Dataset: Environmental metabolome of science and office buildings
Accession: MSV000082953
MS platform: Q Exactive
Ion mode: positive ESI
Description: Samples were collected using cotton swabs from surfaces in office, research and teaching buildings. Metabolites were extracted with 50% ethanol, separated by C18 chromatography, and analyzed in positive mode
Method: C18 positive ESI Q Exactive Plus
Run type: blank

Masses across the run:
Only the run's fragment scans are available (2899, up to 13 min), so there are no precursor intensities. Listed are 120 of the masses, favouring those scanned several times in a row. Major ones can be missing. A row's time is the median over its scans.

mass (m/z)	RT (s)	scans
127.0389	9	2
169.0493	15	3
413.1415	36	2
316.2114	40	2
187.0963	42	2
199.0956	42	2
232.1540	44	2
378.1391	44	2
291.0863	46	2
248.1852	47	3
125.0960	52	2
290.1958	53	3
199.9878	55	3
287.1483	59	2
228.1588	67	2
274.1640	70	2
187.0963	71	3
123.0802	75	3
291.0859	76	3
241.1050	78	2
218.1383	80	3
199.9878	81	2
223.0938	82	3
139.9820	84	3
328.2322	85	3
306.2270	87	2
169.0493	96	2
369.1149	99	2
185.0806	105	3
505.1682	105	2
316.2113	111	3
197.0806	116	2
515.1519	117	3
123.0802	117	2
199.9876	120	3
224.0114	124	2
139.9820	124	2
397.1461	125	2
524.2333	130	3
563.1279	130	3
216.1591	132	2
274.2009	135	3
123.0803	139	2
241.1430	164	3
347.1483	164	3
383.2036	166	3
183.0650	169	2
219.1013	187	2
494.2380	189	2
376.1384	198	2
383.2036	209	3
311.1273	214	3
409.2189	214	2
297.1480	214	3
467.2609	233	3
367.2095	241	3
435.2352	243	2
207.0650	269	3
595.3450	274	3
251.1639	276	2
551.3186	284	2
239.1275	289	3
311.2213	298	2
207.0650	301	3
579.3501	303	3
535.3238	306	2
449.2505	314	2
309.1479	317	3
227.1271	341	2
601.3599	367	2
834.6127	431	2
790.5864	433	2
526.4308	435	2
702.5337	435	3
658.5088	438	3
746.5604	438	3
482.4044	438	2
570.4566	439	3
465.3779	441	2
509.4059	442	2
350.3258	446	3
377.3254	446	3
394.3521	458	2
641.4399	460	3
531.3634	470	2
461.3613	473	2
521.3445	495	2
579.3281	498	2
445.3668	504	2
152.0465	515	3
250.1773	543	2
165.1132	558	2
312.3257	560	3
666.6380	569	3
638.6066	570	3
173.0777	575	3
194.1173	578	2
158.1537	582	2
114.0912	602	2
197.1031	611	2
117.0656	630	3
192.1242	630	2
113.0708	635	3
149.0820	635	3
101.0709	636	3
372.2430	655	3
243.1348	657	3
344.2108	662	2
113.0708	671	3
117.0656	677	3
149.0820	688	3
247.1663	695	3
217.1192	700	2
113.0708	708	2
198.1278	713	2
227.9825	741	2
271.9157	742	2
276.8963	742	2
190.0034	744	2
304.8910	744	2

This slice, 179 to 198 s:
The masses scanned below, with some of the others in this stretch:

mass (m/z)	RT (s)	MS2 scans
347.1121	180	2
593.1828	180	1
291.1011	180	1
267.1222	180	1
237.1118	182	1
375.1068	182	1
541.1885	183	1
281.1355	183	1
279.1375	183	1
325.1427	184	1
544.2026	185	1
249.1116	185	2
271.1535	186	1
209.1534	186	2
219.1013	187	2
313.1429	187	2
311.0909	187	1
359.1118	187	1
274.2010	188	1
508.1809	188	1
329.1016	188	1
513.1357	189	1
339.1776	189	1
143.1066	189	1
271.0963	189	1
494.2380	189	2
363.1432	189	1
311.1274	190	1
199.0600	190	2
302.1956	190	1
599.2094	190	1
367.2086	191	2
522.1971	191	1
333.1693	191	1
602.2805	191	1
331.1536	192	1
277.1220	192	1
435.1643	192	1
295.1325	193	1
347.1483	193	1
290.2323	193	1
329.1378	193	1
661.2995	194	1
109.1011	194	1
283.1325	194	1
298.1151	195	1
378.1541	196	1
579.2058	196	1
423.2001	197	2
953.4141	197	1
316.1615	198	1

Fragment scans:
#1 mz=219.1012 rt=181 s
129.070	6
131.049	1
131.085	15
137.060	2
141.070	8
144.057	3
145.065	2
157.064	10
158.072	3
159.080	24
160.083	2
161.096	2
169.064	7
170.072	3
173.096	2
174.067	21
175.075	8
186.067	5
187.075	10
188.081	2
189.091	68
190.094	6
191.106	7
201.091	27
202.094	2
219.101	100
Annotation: The ion is C13H15O3+. Confidence 1.00.
Annotated peaks: m/z 129.070 C10H9+ loss of C3H6O3; m/z 131.085 C10H11+ loss of C3H4O3; m/z 141.070 C11H9+ loss of C2H6O3; m/z 157.064 C11H9O+ loss of C2H6O2; m/z 159.080 C11H11O+ loss of C2H4O2; m/z 169.064 C12H9O+; m/z 174.067 C11H10O2+•; m/z 175.075 C11H11O2+ loss of C2H4O; m/z 187.075 C12H11O2+ loss of CH4O; m/z 189.091 C12H13O2+ loss of CH2O; m/z 191.106 C12H15O2+ loss of CO; m/z 201.091 C13H13O2+ loss of H2O; m/z 219.101 C13H15O3+ precursor

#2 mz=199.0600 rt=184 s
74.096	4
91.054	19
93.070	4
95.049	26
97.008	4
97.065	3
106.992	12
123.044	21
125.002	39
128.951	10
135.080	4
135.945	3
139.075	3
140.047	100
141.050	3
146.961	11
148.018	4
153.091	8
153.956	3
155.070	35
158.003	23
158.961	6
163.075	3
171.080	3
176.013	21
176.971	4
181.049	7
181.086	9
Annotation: Ion C9H11O5+, likely [M+H]+ of C9H10O5; structure open. Confidence 1.00. Likely class: Benzene and substituted derivatives.
Annotated peaks: m/z 91.054 C7H7+; m/z 93.070 C7H9+; m/z 95.049 C6H7O+; m/z 123.044 C7H7O2+ loss of C2H4O3; m/z 140.047 C7H8O3+•; m/z 155.070 C8H11O3+ loss of CO2; m/z 181.049 C9H9O4+ loss of H2O

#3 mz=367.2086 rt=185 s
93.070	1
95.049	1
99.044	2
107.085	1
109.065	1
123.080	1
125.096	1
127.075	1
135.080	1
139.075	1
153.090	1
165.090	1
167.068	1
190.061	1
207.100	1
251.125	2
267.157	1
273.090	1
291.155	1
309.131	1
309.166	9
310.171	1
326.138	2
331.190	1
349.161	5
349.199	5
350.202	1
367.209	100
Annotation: Ion C18H32NaO6+, likely [M+Na]+ of C18H32O6; structure open. Confidence 0.91.
Annotated peaks: m/z 93.070 C7H9+; m/z 95.049 C6H7O+; m/z 99.044 C5H7O2+; m/z 107.085 C8H11+; m/z 109.065 C7H9O+; m/z 123.080 C8H11O+; m/z 125.096 C8H13O+; m/z 127.075 C7H11O2+; m/z 135.080 C9H11O+; m/z 139.075 C8H11O2+; m/z 153.090 C9H13O2+; m/z 165.090 C10H13O2+; m/z 167.068 C7H12NaO3+; m/z 207.100 C10H16NaO3+; m/z 251.125 C12H20NaO4+; m/z 267.157 C13H24NaO4+; m/z 309.131 C14H22NaO6+ loss of C4H10; m/z 309.166 C15H26NaO5+ loss of C3H6O; m/z 349.199 C18H30NaO5+ loss of H2O; m/z 367.209 C18H32NaO6+ precursor

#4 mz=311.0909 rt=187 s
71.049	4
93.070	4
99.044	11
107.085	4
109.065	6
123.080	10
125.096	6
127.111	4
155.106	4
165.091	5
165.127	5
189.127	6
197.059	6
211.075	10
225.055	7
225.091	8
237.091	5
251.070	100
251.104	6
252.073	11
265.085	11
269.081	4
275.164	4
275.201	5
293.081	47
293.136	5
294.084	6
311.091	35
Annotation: The ion is C18H15O5+. Confidence 1.00.
Annotated peaks: m/z 71.049 C4H7O+; m/z 93.070 C7H9+; m/z 99.044 C5H7O2+; m/z 109.065 C7H9O+; m/z 197.059 C13H9O2+; m/z 211.075 C14H11O2+; m/z 225.055 C14H9O3+ loss of C4H6O2; m/z 225.091 C15H13O2+ loss of C3H2O3; m/z 237.091 C16H13O2+ loss of C2H2O3; m/z 251.070 C16H11O3+ loss of C2H4O2; m/z 265.085 C17H13O3+ loss of CH2O2; m/z 269.081 C16H13O4+ loss of C2H2O; m/z 293.081 C18H13O4+ loss of H2O; m/z 311.091 C18H15O5+ precursor

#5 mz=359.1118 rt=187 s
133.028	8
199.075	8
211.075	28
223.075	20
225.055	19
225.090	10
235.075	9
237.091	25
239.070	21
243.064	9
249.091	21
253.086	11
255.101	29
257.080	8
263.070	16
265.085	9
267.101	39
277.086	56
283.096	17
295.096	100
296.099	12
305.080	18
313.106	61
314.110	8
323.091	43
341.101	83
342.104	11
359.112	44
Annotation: The ion is C19H19O7+. Confidence 1.00.
Annotated peaks: m/z 133.028 C8H5O2+; m/z 199.075 C13H11O2+; m/z 211.075 C14H11O2+; m/z 223.075 C15H11O2+; m/z 225.055 C14H9O3+; m/z 225.090 C15H13O2+; m/z 235.075 C16H11O2+; m/z 237.091 C16H13O2+; m/z 239.070 C15H11O3+; m/z 243.064 C14H11O4+; m/z 249.091 C17H13O2+; m/z 253.086 C16H13O3+; m/z 255.101 C16H15O3+; m/z 257.080 C15H13O4+; m/z 263.070 C17H11O3+; m/z 265.085 C17H13O3+ loss of C2H6O4; m/z 267.101 C17H15O3+ loss of C2H4O4; m/z 277.086 C18H13O3+; m/z 283.096 C17H15O4+ loss of C2H4O3; m/z 295.096 C18H15O4+ loss of CH2O2 + H2O; m/z 305.080 C19H13O4+ loss of 3 H2O; m/z 313.106 C18H17O5+ loss of CH2O2; m/z 323.091 C19H15O5+ loss of 2 H2O; m/z 341.101 C19H17O6+ loss of H2O; m/z 359.112 C19H19O7+ precursor

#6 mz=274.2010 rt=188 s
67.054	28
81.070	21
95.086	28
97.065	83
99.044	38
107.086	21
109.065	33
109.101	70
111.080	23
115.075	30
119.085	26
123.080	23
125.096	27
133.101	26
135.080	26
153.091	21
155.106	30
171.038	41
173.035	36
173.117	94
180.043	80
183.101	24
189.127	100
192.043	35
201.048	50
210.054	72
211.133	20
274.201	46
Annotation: Ion C14H28NO4+, likely [M+NH4]+ of C14H24O4; structure open. Confidence 0.93.
Annotated peaks: m/z 67.054 C5H7+; m/z 81.070 C6H9+; m/z 95.086 C7H11+; m/z 97.065 C6H9O+; m/z 99.044 C5H7O2+; m/z 107.086 C8H11+; m/z 109.065 C7H9O+; m/z 109.101 C8H13+; m/z 111.080 C7H11O+; m/z 115.075 C6H11O2+; m/z 119.085 C9H11+; m/z 123.080 C8H11O+; m/z 125.096 C8H13O+; m/z 133.101 C10H13+; m/z 135.080 C9H11O+; m/z 155.106 C9H15O2+; m/z 173.117 C9H17O3+; m/z 189.127 C13H17O+; m/z 211.133 C12H19O3+; m/z 274.201 C14H28NO4+ precursor

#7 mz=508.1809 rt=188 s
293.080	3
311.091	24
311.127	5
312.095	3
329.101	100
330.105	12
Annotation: Ion C24H30NO11+, likely [M+NH4]+ of C24H26O11; structure open. Confidence 0.96.
Annotated peaks: m/z 311.091 C18H15O5+; m/z 311.127 C19H19O4+; m/z 329.101 C18H17O6+

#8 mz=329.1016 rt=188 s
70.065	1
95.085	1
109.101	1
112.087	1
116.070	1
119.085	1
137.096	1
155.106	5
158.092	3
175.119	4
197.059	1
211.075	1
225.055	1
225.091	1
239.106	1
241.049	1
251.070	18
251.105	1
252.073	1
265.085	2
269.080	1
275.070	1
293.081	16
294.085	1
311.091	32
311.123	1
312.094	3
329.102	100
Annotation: The ion is C18H17O6+. Confidence 1.00.
Annotated peaks: m/z 197.059 C13H9O2+; m/z 225.055 C14H9O3+; m/z 225.091 C15H13O2+; m/z 251.070 C16H11O3+ loss of C2H6O3; m/z 265.085 C17H13O3+ loss of CH2O2 + H2O; m/z 269.080 C16H13O4+ loss of C2H4O2; m/z 293.081 C18H13O4+ loss of 2 H2O; m/z 311.091 C18H15O5+ loss of H2O; m/z 329.102 C18H17O6+ precursor

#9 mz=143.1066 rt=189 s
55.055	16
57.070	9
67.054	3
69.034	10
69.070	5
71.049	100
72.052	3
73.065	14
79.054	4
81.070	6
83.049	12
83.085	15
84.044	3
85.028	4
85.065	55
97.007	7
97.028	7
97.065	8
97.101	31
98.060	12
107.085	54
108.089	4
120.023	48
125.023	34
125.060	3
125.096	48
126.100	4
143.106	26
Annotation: The ion is C8H15O2+. Confidence 1.00.
Annotated peaks: m/z 55.055 C4H7+ loss of C4H8O2; m/z 57.070 C4H9+ loss of C4H6O2; m/z 69.034 C4H5O+ loss of C4H10O; m/z 69.070 C5H9+ loss of C3H6O2; m/z 71.049 C4H7O+ loss of C4H8O; m/z 73.065 C4H9O+ loss of C4H6O; m/z 79.054 C6H7+; m/z 81.070 C6H9+ loss of C2H6O2; m/z 83.049 C5H7O+ loss of C3H8O; m/z 83.085 C6H11+ loss of C2H4O2; m/z 85.065 C5H9O+ loss of C3H6O; m/z 97.065 C6H9O+ loss of C2H6O; m/z 97.101 C7H13+ loss of CH2O2; m/z 107.085 C8H11+ loss of 2 H2O; m/z 125.096 C8H13O+ loss of H2O; m/z 143.106 C8H15O2+ precursor

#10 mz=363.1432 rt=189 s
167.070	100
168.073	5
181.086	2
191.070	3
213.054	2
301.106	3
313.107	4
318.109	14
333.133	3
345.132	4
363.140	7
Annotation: The ion is C19H23O7+. Confidence 0.99.
Annotated peaks: m/z 167.070 C9H11O3+; m/z 313.107 C18H17O5+; m/z 318.109 C17H18O6+•; m/z 363.140 C19H23O7+ precursor

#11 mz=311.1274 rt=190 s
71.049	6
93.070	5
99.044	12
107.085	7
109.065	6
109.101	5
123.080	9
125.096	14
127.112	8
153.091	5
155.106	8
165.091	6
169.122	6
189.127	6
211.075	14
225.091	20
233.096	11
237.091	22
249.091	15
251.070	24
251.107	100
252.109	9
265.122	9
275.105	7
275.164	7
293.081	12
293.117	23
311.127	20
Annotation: The ion is C19H19O4+. Confidence 1.00.
Annotated peaks: m/z 71.049 C4H7O+; m/z 93.070 C7H9+; m/z 99.044 C5H7O2+; m/z 107.085 C8H11+; m/z 109.065 C7H9O+; m/z 109.101 C8H13+; m/z 123.080 C8H11O+; m/z 125.096 C8H13O+; m/z 153.091 C9H13O2+; m/z 165.091 C10H13O2+; m/z 211.075 C14H11O2+; m/z 225.091 C15H13O2+ loss of C4H6O2; m/z 233.096 C17H13O+ loss of C2H6O3; m/z 237.091 C16H13O2+ loss of C3H6O2; m/z 249.091 C17H13O2+ loss of C2H6O2; m/z 251.070 C16H11O3+ loss of C3H8O; m/z 251.107 C17H15O2+ loss of C2H4O2; m/z 265.122 C18H17O2+ loss of CH2O2; m/z 293.117 C19H17O3+ loss of H2O; m/z 311.127 C19H19O4+ precursor

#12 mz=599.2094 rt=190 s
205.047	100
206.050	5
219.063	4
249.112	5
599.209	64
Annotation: Ion C29H36NaO12+, likely [M+Na]+ of C29H36O12; structure open. Confidence 0.99.
Annotated peaks: m/z 205.047 C9H10NaO4+; m/z 249.112 C14H17O4+; m/z 599.209 C29H36NaO12+ precursor

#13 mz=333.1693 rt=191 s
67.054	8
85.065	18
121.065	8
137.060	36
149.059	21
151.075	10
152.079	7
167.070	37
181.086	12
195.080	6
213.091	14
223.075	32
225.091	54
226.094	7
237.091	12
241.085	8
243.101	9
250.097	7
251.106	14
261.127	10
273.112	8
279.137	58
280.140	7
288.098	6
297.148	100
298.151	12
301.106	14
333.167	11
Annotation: Ion formula probably C19H25O5+. Confidence 0.90.
Annotated peaks: m/z 67.054 C5H7+; m/z 85.065 C5H9O+; m/z 121.065 C8H9O+; m/z 137.060 C8H9O2+; m/z 149.059 C9H9O2+; m/z 151.075 C9H11O2+; m/z 167.070 C9H11O3+; m/z 181.086 C10H13O3+; m/z 213.091 C14H13O2+; m/z 237.091 C16H13O2+; m/z 243.101 C15H15O3+ loss of C4H10O2; m/z 251.106 C17H15O2+; m/z 261.127 C19H17O+; m/z 273.112 C16H17O4+ loss of C3H8O; m/z 279.137 C19H19O2+ loss of 3 H2O; m/z 297.148 C19H21O3+ loss of 2 H2O; m/z 333.167 C19H25O5+ precursor

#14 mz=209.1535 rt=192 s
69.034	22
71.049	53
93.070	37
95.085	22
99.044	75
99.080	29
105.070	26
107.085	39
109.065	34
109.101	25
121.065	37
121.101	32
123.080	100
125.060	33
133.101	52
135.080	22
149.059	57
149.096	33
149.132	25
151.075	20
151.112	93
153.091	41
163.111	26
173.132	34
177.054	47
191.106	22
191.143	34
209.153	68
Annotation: The ion is C13H21O2+. Confidence 1.00.
Annotated peaks: m/z 69.034 C4H5O+; m/z 71.049 C4H7O+; m/z 93.070 C7H9+; m/z 95.085 C7H11+; m/z 99.044 C5H7O2+; m/z 99.080 C6H11O+; m/z 105.070 C8H9+; m/z 107.085 C8H11+; m/z 109.065 C7H9O+; m/z 109.101 C8H13+; m/z 121.065 C8H9O+ loss of C5H12O; m/z 121.101 C9H13+ loss of C4H8O2; m/z 123.080 C8H11O+ loss of C5H10O; m/z 125.060 C7H9O2+ loss of C6H12; m/z 133.101 C10H13+ loss of C3H8O2; m/z 135.080 C9H11O+ loss of C4H10O; m/z 149.096 C10H13O+ loss of C3H8O; m/z 149.132 C11H17+ loss of C2H4O2; m/z 151.075 C9H11O2+ loss of C4H10; m/z 151.112 C10H15O+ loss of C3H6O; m/z 153.091 C9H13O2+ loss of C4H8; m/z 163.111 C11H15O+ loss of C2H6O; m/z 173.132 C13H17+ loss of 2 H2O; m/z 191.143 C13H19O+ loss of H2O; m/z 209.153 C13H21O2+ precursor

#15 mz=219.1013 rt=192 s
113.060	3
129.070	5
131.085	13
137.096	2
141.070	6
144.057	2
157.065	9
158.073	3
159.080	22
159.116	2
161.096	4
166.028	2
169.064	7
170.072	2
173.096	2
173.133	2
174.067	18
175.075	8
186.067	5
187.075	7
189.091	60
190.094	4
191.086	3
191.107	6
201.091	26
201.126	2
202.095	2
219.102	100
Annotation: The ion is C13H15O3+. Confidence 1.00.
Annotated peaks: m/z 113.060 C6H9O2+; m/z 129.070 C10H9+ loss of C3H6O3; m/z 131.085 C10H11+ loss of C3H4O3; m/z 141.070 C11H9+ loss of C2H6O3; m/z 157.065 C11H9O+ loss of C2H6O2; m/z 159.080 C11H11O+ loss of C2H4O2; m/z 161.096 C11H13O+ loss of C2H2O2; m/z 169.064 C12H9O+; m/z 174.067 C11H10O2+•; m/z 175.075 C11H11O2+ loss of C2H4O; m/z 187.075 C12H11O2+ loss of CH4O; m/z 189.091 C12H13O2+ loss of CH2O; m/z 191.107 C12H15O2+ loss of CO; m/z 201.091 C13H13O2+ loss of H2O; m/z 219.102 C13H15O3+ precursor

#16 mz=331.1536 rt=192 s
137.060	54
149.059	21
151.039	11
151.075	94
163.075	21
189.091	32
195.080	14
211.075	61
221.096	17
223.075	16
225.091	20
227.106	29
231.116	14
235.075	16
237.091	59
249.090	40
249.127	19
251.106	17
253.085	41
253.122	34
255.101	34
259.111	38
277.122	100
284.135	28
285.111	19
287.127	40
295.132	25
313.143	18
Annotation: The ion is C19H23O5+. Confidence 1.00.
Annotated peaks: m/z 137.060 C8H9O2+; m/z 149.059 C9H9O2+; m/z 151.039 C8H7O3+; m/z 151.075 C9H11O2+; m/z 163.075 C10H11O2+; m/z 189.091 C12H13O2+; m/z 195.080 C14H11O+; m/z 211.075 C14H11O2+; m/z 221.096 C16H13O+; m/z 225.091 C15H13O2+; m/z 227.106 C15H15O2+; m/z 231.116 C18H15+; m/z 235.075 C16H11O2+; m/z 237.091 C16H13O2+; m/z 249.090 C17H13O2+; m/z 249.127 C18H17O+; m/z 251.106 C17H15O2+; m/z 253.085 C16H13O3+; m/z 253.122 C17H17O2+ loss of C2H6O3; m/z 255.101 C16H15O3+ loss of C3H8O2; m/z 259.111 C19H15O+; m/z 277.122 C19H17O2+ loss of 3 H2O; m/z 285.111 C17H17O4+ loss of C2H6O; m/z 287.127 C17H19O4+ loss of C2H4O; m/z 295.132 C19H19O3+ loss of 2 H2O; m/z 313.143 C19H21O4+ loss of H2O

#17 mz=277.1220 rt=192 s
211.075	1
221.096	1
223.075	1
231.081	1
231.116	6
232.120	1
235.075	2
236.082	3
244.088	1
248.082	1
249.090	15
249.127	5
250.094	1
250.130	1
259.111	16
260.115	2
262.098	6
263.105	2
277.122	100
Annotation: The ion is C19H17O2+. Confidence 1.00.
Annotated peaks: m/z 221.096 C16H13O+ loss of C3H4O; m/z 223.075 C15H11O2+ loss of C4H6; m/z 231.116 C18H15+ loss of CH2O2; m/z 235.075 C16H11O2+ loss of C3H6; m/z 236.082 C16H12O2+•; m/z 249.090 C17H13O2+ loss of C2H4; m/z 249.127 C18H17O+ loss of CO; m/z 259.111 C19H15O+ loss of H2O; m/z 262.098 C18H14O2+•; m/z 263.105 C18H15O2+ loss of CH2; m/z 277.122 C19H17O2+ precursor

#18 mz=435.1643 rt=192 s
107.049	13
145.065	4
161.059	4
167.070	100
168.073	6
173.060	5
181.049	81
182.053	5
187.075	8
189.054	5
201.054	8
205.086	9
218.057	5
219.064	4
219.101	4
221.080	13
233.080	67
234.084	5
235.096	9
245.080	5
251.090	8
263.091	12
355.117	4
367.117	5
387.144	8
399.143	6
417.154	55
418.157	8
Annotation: Ion C22H27O9+, likely [M+H]+ of C22H26O9; structure open. Confidence 1.00. Likely class: Furanoid lignans.
Annotated peaks: m/z 107.049 C7H7O+; m/z 145.065 C10H9O+; m/z 167.070 C9H11O3+; m/z 173.060 C11H9O2+; m/z 181.049 C9H9O4+; m/z 187.075 C12H11O2+; m/z 189.054 C11H9O3+; m/z 201.054 C12H9O3+; m/z 205.086 C12H13O3+; m/z 221.080 C12H13O4+; m/z 233.080 C13H13O4+; m/z 235.096 C13H15O4+; m/z 245.080 C14H13O4+; m/z 251.090 C13H15O5+; m/z 263.091 C14H15O5+; m/z 355.117 C20H19O6+; m/z 367.117 C21H19O6+; m/z 387.144 C21H23O7+ loss of CH4O2; m/z 399.143 C22H23O7+ loss of 2 H2O; m/z 417.154 C22H25O8+ loss of H2O
Chance of each structure for C22H26O9 [M+H]+: Ciwujiatone, COc1cc(C(=O)C2COC(c3cc(OC)c(O)c(OC)c3)C2CO)cc(OC)c1O: 0.45; COc1cc(C2OCC3C2COC3(O)c2cc(OC)c(O)c(OC)c2)cc(OC)c1O (in silico): 0.03; other: 0.52

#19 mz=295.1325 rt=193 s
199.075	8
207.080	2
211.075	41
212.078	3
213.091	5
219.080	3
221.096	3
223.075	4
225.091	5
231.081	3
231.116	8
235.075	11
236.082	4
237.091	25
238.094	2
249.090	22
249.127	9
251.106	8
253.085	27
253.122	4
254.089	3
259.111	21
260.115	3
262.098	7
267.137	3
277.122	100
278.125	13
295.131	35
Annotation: The ion is C19H19O3+. Confidence 1.00.
Annotated peaks: m/z 199.075 C13H11O2+ loss of C6H8O; m/z 211.075 C14H11O2+ loss of C5H8O; m/z 213.091 C14H13O2+ loss of C5H6O; m/z 225.091 C15H13O2+ loss of C4H6O; m/z 231.116 C18H15+ loss of CH2O2 + H2O; m/z 235.075 C16H11O2+ loss of C3H8O; m/z 237.091 C16H13O2+ loss of C3H6O; m/z 249.090 C17H13O2+ loss of C2H6O; m/z 249.127 C18H17O+ loss of CH2O2; m/z 251.106 C17H15O2+ loss of C2H4O; m/z 253.085 C16H13O3+ loss of C3H6; m/z 253.122 C17H17O2+ loss of C2H2O; m/z 259.111 C19H15O+ loss of 2 H2O; m/z 277.122 C19H17O2+ loss of H2O; m/z 295.131 C19H19O3+ precursor

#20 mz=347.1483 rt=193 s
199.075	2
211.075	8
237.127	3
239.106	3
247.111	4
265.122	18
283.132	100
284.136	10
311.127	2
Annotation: The ion is C19H23O6+. Confidence 0.98.
Annotated peaks: m/z 211.075 C14H11O2+; m/z 265.122 C18H17O2+; m/z 283.132 C18H19O3+ loss of CH2O2 + H2O

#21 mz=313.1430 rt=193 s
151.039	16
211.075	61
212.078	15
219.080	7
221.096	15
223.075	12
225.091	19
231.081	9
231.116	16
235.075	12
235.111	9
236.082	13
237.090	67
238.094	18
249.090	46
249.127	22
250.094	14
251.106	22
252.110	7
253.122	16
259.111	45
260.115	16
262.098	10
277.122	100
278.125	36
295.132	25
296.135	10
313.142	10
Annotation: The ion is C19H21O4+. Confidence 1.00.
Annotated peaks: m/z 151.039 C8H7O3+; m/z 211.075 C14H11O2+; m/z 219.080 C16H11O+; m/z 221.096 C16H13O+ loss of C3H8O3; m/z 223.075 C15H11O2+ loss of C4H10O2; m/z 225.091 C15H13O2+ loss of C4H8O2; m/z 231.081 C17H11O+; m/z 231.116 C18H15+; m/z 235.075 C16H11O2+; m/z 235.111 C17H15O+ loss of C2H6O3; m/z 236.082 C16H12O2+•; m/z 237.090 C16H13O2+ loss of C3H8O2; m/z 249.090 C17H13O2+; m/z 249.127 C18H17O+ loss of CH2O2 + H2O; m/z 251.106 C17H15O2+ loss of C2H6O2; m/z 253.122 C17H17O2+ loss of C2H4O2; m/z 259.111 C19H15O+ loss of 3 H2O; m/z 277.122 C19H17O2+ loss of 2 H2O; m/z 295.132 C19H19O3+ loss of H2O; m/z 313.142 C19H21O4+ precursor

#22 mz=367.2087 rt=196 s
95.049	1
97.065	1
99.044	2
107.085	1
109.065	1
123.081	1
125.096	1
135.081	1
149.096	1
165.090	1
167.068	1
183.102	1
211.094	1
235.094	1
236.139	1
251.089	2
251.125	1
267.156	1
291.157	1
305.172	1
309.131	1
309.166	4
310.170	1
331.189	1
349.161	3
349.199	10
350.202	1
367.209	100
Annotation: Ion C18H32NaO6+, likely [M+Na]+ of C18H32O6; structure open. Confidence 0.94.
Annotated peaks: m/z 95.049 C6H7O+; m/z 97.065 C6H9O+; m/z 99.044 C5H7O2+; m/z 107.085 C8H11+; m/z 109.065 C7H9O+; m/z 123.081 C8H11O+; m/z 125.096 C8H13O+; m/z 135.081 C9H11O+; m/z 149.096 C10H13O+; m/z 165.090 C10H13O2+; m/z 167.068 C7H12NaO3+; m/z 183.102 C10H15O3+; m/z 211.094 C9H16NaO4+; m/z 235.094 C11H16NaO4+; m/z 251.089 C11H16NaO5+; m/z 251.125 C12H20NaO4+; m/z 267.156 C13H24NaO4+; m/z 291.157 C15H24NaO4+ loss of C3H8O2; m/z 305.172 C16H26NaO4+ loss of C2H6O2; m/z 309.131 C14H22NaO6+ loss of C4H10; m/z 309.166 C15H26NaO5+ loss of C3H6O; m/z 349.199 C18H30NaO5+ loss of H2O; m/z 367.209 C18H32NaO6+ precursor

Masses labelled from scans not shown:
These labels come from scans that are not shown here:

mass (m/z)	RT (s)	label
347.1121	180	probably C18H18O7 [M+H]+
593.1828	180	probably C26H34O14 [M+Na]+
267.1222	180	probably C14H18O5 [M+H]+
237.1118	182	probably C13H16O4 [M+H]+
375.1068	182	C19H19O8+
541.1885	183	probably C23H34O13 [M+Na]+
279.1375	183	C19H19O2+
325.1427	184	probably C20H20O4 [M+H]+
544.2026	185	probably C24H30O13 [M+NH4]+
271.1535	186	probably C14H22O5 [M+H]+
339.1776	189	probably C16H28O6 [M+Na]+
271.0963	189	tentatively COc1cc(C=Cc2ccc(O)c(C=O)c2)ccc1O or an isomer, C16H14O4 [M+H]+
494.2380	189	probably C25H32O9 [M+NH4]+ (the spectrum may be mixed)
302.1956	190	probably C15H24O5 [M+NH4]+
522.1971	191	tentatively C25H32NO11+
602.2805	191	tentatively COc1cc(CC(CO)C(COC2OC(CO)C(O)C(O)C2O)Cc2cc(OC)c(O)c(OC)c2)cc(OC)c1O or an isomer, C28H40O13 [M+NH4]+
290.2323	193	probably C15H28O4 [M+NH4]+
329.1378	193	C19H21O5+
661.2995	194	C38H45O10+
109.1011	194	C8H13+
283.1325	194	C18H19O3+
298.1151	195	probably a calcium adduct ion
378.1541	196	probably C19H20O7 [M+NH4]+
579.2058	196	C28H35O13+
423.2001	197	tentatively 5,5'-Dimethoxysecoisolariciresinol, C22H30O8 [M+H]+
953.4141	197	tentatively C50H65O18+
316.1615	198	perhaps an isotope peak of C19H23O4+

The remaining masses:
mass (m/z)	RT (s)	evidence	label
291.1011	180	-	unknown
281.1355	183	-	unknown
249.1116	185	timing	probably [M+H-H2O]+ of the molecule that gives 267.1222 (C14H18O5)
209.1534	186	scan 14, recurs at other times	C13H21O2+ (perhaps background, or a peak's tail)
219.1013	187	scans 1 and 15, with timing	probably [M+H-H2O]+ of the molecule that gives 237.1118 (C13H16O4)
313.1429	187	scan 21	C19H21O4+
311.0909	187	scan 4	C18H15O5+
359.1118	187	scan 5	C19H19O7+
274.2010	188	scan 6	probably C14H24O4 [M+NH4]+
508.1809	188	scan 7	probably C24H26O11 [M+NH4]+
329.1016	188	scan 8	C18H17O6+
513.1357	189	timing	probably [M+Na]+ of the molecule that gives 508.1809 (C24H26O11)
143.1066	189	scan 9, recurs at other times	C8H15O2+ (perhaps background, or a peak's tail)
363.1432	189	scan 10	C19H23O7+
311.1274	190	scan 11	C19H19O4+
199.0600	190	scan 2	probably C9H10O5 [M+H]+
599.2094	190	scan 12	probably C29H36O12 [M+Na]+
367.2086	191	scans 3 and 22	probably C18H32O6 [M+Na]+
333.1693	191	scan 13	tentatively C19H25O5+
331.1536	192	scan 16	C19H23O5+
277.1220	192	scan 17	C19H17O2+
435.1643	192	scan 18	probably C22H26O9 [M+H]+
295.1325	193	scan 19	C19H19O3+
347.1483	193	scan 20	C19H23O6+

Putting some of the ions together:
- At 180 s, 2 masses probably come from one molecule, C14H18O5: 267.1222 [M+H]+ and 249.1116 [M+H-H2O]+.
- At 182 s, 2 masses probably come from one molecule, C13H16O4: 237.1118 [M+H]+ and 219.1013 [M+H-H2O]+.
- At 188 s, 2 masses probably come from one molecule, C24H26O11: 508.1809 [M+NH4]+ and 513.1357 [M+Na]+.